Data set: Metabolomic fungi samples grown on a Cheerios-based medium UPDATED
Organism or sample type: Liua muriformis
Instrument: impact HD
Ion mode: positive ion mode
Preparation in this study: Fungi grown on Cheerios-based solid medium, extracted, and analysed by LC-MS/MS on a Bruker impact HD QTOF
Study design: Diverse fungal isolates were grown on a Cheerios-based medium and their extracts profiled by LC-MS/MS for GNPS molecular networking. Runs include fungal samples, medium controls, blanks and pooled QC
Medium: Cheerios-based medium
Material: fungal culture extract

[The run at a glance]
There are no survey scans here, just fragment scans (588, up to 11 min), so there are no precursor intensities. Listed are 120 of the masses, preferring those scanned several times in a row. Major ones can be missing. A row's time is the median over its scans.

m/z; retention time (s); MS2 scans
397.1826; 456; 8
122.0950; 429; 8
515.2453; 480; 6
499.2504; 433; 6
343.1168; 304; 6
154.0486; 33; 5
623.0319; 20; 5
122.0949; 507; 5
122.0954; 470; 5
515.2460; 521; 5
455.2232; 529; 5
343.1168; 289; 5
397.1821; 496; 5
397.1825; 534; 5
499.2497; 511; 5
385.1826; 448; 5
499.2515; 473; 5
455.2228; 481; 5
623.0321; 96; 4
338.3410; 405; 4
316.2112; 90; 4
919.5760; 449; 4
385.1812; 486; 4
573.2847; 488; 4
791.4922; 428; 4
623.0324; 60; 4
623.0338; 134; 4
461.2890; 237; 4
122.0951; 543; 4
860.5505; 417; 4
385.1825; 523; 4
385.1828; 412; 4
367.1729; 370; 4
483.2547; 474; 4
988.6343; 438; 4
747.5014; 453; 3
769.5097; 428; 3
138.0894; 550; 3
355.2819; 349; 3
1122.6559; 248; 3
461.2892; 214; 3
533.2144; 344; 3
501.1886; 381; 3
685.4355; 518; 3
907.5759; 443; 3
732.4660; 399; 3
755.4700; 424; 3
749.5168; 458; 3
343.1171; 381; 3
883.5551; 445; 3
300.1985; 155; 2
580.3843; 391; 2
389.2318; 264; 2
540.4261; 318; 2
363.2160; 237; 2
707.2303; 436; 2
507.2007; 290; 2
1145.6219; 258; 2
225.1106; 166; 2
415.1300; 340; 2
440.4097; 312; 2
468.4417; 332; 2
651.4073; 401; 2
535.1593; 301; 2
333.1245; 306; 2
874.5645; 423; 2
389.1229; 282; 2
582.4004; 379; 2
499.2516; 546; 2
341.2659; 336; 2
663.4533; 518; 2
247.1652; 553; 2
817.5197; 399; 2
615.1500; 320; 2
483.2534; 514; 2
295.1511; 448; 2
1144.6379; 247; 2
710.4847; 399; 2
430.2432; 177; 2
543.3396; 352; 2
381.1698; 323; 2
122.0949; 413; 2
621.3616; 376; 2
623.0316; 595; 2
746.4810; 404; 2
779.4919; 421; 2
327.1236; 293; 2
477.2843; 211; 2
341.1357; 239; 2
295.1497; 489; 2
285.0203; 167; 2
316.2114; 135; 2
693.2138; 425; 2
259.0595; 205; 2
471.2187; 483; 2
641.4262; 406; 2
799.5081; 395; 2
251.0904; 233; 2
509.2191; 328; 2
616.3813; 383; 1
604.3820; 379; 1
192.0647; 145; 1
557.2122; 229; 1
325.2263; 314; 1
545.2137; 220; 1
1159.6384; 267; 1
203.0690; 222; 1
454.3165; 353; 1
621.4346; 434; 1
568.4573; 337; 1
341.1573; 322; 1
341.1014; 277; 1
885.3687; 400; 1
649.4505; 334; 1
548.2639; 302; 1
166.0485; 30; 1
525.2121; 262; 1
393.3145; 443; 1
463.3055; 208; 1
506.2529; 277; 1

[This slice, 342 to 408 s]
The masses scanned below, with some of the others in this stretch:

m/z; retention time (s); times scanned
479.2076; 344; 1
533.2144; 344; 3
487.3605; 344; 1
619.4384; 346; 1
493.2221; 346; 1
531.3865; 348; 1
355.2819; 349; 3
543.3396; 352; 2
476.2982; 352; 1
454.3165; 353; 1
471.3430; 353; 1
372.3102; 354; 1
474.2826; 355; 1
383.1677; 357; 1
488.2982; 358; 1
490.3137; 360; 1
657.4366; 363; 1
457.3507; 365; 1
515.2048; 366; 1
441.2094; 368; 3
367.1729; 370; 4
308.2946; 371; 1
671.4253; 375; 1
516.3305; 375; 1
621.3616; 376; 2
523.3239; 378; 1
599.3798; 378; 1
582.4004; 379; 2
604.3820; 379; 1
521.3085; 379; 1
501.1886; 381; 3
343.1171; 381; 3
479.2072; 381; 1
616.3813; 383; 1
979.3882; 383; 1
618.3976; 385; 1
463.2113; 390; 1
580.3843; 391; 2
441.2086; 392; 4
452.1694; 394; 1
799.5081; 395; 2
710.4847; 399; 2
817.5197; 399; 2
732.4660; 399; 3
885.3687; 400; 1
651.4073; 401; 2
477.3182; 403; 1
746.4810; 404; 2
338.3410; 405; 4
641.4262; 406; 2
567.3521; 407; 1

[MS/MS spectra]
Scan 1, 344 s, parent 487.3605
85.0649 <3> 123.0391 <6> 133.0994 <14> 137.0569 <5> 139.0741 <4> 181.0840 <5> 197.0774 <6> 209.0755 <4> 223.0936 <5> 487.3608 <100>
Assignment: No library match. Formula: undetermined. By mass alone: 133.0994 C10H13+.

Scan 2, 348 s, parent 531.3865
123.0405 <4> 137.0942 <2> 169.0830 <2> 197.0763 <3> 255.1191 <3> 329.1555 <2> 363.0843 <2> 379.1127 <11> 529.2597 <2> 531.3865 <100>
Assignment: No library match. Formula: undetermined.

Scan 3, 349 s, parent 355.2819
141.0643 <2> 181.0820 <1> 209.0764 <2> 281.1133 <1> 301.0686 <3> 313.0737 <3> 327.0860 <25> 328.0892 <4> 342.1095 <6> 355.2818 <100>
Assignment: Tentative composition C21H39O4+. This scan alone may not settle the call.

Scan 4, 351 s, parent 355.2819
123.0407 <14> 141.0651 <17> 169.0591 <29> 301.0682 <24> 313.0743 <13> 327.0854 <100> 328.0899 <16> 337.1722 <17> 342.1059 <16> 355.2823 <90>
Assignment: Tentative composition C21H39O4+. This scan alone may not settle the call. Much of the strong signal is not assigned to this ion.

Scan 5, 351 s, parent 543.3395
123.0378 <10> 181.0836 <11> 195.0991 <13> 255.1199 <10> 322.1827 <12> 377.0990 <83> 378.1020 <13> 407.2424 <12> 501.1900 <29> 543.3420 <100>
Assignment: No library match. Formula: undetermined.

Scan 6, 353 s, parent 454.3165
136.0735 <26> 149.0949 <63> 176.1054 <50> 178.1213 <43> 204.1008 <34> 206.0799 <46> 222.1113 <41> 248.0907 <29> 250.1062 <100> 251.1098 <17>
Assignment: Tentative composition C25H44NO6+. Another ion of the same compound would help confirm this. (p = 0.73).
Peak formulas, by exact mass:
m/z 248.0907 C13H14NO4+
m/z 222.1113 C12H16NO3+
m/z 206.0799 C11H12NO3+
m/z 204.1008 C12H14NO2+
m/z 178.1213 C11H16NO+
m/z 176.1054 C11H14NO+
m/z 149.0949 C10H13O+
m/z 136.0735 C8H10NO+

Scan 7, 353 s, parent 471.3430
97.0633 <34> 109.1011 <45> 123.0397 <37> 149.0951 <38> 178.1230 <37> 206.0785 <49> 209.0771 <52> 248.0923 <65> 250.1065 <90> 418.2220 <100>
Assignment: Tentative composition C25H47N2O6+. Another ion of the same compound would help confirm this.

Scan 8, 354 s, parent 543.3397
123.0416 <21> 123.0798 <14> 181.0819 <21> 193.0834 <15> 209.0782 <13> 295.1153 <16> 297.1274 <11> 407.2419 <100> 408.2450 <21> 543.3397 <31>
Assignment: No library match. Formula: undetermined. By mass alone: 123.0798 C8H11O+.

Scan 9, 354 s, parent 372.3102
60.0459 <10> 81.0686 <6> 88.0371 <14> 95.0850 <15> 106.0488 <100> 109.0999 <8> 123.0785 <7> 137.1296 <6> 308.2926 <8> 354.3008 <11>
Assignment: Composition C21H42NO4+; not identified further. (p = 1.00).
Peak formulas, by exact mass:
m/z 308.2926 C20H38NO+
m/z 123.0785 C8H11O+
m/z 109.0999 C8H13+
m/z 106.0488 C3H8NO3+
m/z 95.0850 C7H11+
m/z 81.0686 C6H9+

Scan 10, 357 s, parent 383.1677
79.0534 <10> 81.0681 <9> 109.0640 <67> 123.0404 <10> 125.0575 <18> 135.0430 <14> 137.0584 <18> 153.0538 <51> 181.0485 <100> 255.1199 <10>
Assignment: Tentative composition C19H27O8+. The call may need more than this one scan. (p = 0.66).
Peak formulas, by exact mass:
m/z 255.1199 C13H19O5+
m/z 181.0485 C9H9O4+
m/z 153.0538 C8H9O3+
m/z 137.0584 C8H9O2+
m/z 135.0430 C8H7O2+
m/z 109.0640 C7H9O+
m/z 79.0534 C6H7+

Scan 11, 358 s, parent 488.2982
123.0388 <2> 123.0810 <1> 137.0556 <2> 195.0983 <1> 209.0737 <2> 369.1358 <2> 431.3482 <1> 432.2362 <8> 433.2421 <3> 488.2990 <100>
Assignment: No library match. Formula: undetermined.

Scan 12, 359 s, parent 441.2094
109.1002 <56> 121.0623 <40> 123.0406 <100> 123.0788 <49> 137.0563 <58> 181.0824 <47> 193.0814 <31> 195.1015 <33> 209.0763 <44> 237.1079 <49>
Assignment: Tentative composition C22H33O9+. This scan alone may not settle the call. Much of the strong signal is not assigned to this ion.

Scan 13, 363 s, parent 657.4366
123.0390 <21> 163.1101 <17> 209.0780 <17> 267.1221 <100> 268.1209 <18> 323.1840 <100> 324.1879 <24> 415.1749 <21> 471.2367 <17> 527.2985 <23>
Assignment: Tentative composition C39H61O8+. This scan alone may not settle the call.

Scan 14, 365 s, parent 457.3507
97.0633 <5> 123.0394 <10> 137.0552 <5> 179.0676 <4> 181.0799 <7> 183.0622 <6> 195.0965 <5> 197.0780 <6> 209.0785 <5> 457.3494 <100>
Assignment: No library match. Formula: undetermined.

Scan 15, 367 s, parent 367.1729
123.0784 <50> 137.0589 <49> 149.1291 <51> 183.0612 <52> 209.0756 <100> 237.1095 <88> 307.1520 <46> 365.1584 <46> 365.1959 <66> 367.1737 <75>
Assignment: Tentative composition C19H27O7+. This scan alone may not settle the call.

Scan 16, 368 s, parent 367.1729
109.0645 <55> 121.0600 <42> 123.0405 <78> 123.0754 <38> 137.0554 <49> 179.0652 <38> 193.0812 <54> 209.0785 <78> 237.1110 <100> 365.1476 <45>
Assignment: Tentative composition C19H27O7+. This scan alone may not settle the call. Much of the strong signal is not assigned to this ion.

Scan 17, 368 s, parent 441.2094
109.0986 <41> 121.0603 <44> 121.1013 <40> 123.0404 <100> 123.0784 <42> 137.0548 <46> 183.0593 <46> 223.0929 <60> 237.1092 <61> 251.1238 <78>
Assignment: C20H34NaO9+; most likely C20H34O9 as [M+Na]+. No structure assigned. This scan alone may not settle the call. (p = 0.81).
Peak formulas, by exact mass:
m/z 251.1238 C12H20NaO4+
m/z 237.1092 C13H17O4+
m/z 223.0929 C10H16NaO4+
m/z 123.0784 C8H11O+
m/z 121.0603 C6H10NaO+

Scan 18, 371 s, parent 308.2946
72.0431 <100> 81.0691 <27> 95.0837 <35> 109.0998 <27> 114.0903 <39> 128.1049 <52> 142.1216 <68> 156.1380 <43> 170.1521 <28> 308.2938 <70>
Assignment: Tentatively the lipid FA 18:2 amide of dimethylamine (C20H37NO, [M+H]+). (p = 0.58).
Peak formulas, by exact mass:
m/z 308.2938 C20H38NO+ (precursor)
m/z 170.1521 C10H20NO+
m/z 142.1216 C8H16NO+
m/z 128.1049 C7H14NO+
m/z 114.0903 C6H12NO+
m/z 109.0998 C8H13+
m/z 95.0837 C7H11+
m/z 81.0691 C6H9+
m/z 72.0431 C3H6NO+

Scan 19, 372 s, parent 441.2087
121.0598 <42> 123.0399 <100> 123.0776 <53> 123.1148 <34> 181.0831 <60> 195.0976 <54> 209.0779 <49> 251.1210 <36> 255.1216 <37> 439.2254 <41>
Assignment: C20H34NaO9+; most likely C20H34O9 as [M+Na]+. No structure assigned. This scan alone may not settle the call. (p = 0.81).
Peak formulas, by exact mass:
m/z 255.1216 C13H19O5+
m/z 209.0779 C11H13O4+
m/z 195.0976 C9H16NaO3+
m/z 123.1148 C9H15+
m/z 123.0776 C6H12NaO+

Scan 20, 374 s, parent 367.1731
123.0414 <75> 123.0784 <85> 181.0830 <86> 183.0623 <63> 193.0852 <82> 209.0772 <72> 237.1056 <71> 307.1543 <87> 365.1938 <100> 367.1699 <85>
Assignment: Tentative composition C19H27O7+. This scan alone may not settle the call. Much of the strong signal is not assigned to this ion.

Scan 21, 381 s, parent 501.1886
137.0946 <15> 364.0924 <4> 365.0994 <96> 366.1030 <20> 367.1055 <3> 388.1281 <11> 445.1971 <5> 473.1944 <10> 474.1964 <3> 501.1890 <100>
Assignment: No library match. Candidate ion formulas, none certain: C28H30NaO7+, score 0.10.

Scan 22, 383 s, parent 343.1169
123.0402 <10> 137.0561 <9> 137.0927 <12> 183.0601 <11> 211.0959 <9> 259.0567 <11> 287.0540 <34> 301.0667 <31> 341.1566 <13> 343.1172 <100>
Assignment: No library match. Formula: undetermined. Neutral losses: C3H6 to 301.0667.

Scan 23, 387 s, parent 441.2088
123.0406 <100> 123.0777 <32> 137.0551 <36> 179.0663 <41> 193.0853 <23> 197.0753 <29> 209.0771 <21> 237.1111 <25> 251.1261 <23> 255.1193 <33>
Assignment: C20H34NaO9+; most likely C20H34O9 as [M+Na]+. No structure assigned. This scan alone may not settle the call. (p = 0.81).
Peak formulas, by exact mass:
m/z 255.1193 C13H19O5+
m/z 251.1261 C14H19O4+
m/z 237.1111 C13H17O4+
m/z 209.0771 C9H14NaO4+
m/z 179.0663 C8H12NaO3+
m/z 137.0551 C6H10NaO2+
m/z 123.0777 C6H12NaO+

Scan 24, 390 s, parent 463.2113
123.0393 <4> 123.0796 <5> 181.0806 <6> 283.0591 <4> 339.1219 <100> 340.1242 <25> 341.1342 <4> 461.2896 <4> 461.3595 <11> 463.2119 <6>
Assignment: Tentative composition C28H31O6+. This scan alone may not settle the call.

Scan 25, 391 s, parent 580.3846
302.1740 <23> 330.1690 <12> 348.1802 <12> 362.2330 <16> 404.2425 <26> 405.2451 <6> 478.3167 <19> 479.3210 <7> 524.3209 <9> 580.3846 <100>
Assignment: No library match. Formula: undetermined.

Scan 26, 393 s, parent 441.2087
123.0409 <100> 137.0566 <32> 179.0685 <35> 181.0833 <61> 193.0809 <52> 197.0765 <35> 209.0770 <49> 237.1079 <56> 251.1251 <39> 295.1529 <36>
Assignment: C20H34NaO9+; most likely C20H34O9 as [M+Na]+. No structure assigned. This scan alone may not settle the call. (p = 0.81).
Peak formulas, by exact mass:
m/z 251.1251 C14H19O4+
m/z 237.1079 C11H18NaO4+
m/z 209.0770 C9H14NaO4+
m/z 197.0765 C8H14NaO4+
m/z 193.0809 C9H14NaO3+
m/z 181.0833 C10H13O3+
m/z 179.0685 C10H11O3+
m/z 137.0566 C6H10NaO2+

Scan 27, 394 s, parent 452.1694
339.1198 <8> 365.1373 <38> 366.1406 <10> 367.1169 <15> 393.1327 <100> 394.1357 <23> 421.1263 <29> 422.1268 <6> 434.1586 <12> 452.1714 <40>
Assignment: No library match. Candidate ion formulas, none certain: C20H31NNaO7S+, score 0.13.

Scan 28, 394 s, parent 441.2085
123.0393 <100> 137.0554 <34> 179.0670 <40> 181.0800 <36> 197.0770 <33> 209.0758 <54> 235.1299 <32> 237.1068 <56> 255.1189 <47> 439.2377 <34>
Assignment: C20H34NaO9+; most likely C20H34O9 as [M+Na]+. No structure assigned. This scan alone may not settle the call. (p = 0.81).
Peak formulas, by exact mass:
m/z 255.1189 C11H20NaO5+
m/z 237.1068 C11H18NaO4+
m/z 235.1299 C14H19O3+
m/z 209.0758 C9H14NaO4+
m/z 197.0770 C8H14NaO4+
m/z 179.0670 C8H12NaO3+
m/z 137.0554 C6H10NaO2+

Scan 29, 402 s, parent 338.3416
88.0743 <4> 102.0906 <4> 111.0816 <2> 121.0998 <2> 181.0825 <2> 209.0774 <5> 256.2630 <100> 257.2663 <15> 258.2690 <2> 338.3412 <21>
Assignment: Composition C22H44NO+; not identified further. This scan alone may not settle the call.

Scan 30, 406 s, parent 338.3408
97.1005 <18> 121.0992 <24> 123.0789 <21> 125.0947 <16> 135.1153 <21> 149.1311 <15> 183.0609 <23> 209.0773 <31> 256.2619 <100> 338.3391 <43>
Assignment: Composition C22H44NO+; not identified further. (p = 0.92).
Peak formulas, by exact mass:
m/z 338.3391 C22H44NO+ (precursor)
m/z 256.2619 C16H34NO+
m/z 149.1311 C11H17+
m/z 135.1153 C10H15+
m/z 125.0947 C8H13O+
m/z 123.0789 C8H11O+
m/z 121.0992 C9H13+
m/z 97.1005 C7H13+

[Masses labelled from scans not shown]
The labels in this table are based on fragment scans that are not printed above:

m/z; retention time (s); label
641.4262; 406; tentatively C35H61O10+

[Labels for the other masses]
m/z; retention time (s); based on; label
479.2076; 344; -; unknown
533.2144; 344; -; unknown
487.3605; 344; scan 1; unknown
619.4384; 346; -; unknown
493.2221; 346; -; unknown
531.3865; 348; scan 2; unknown
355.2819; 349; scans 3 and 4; tentatively C21H39O4+
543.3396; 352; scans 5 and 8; unknown
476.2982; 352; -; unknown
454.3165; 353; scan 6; tentatively C25H44NO6+
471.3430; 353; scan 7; tentatively C25H47N2O6+
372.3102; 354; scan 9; C21H42NO4+
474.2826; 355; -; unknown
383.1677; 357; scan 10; tentatively C19H27O8+
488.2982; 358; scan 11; unknown
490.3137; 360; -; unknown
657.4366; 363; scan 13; tentatively C39H61O8+
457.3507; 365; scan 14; unknown
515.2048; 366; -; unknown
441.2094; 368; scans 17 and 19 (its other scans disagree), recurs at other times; probably C20H34O9 [M+Na]+ (perhaps background, or a peak's tail)
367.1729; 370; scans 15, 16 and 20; tentatively C19H27O7+
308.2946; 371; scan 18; tentatively FA 18:2 amide of dimethylamine, C20H37NO [M+H]+
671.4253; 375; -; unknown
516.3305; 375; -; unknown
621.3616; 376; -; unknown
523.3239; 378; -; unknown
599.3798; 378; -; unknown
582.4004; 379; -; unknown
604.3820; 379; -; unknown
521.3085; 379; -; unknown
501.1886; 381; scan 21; unknown
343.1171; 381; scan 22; unknown
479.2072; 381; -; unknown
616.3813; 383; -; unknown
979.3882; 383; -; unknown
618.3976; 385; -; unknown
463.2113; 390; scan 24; tentatively C28H31O6+
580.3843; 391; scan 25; unknown
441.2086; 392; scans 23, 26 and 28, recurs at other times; probably C20H34O9 [M+Na]+ (perhaps background, or a peak's tail)
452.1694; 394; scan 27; unknown
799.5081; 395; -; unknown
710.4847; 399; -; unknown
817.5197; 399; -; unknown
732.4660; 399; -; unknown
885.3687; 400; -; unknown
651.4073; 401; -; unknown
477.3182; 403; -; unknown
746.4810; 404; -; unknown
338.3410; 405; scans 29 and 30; probably C22H44NO+
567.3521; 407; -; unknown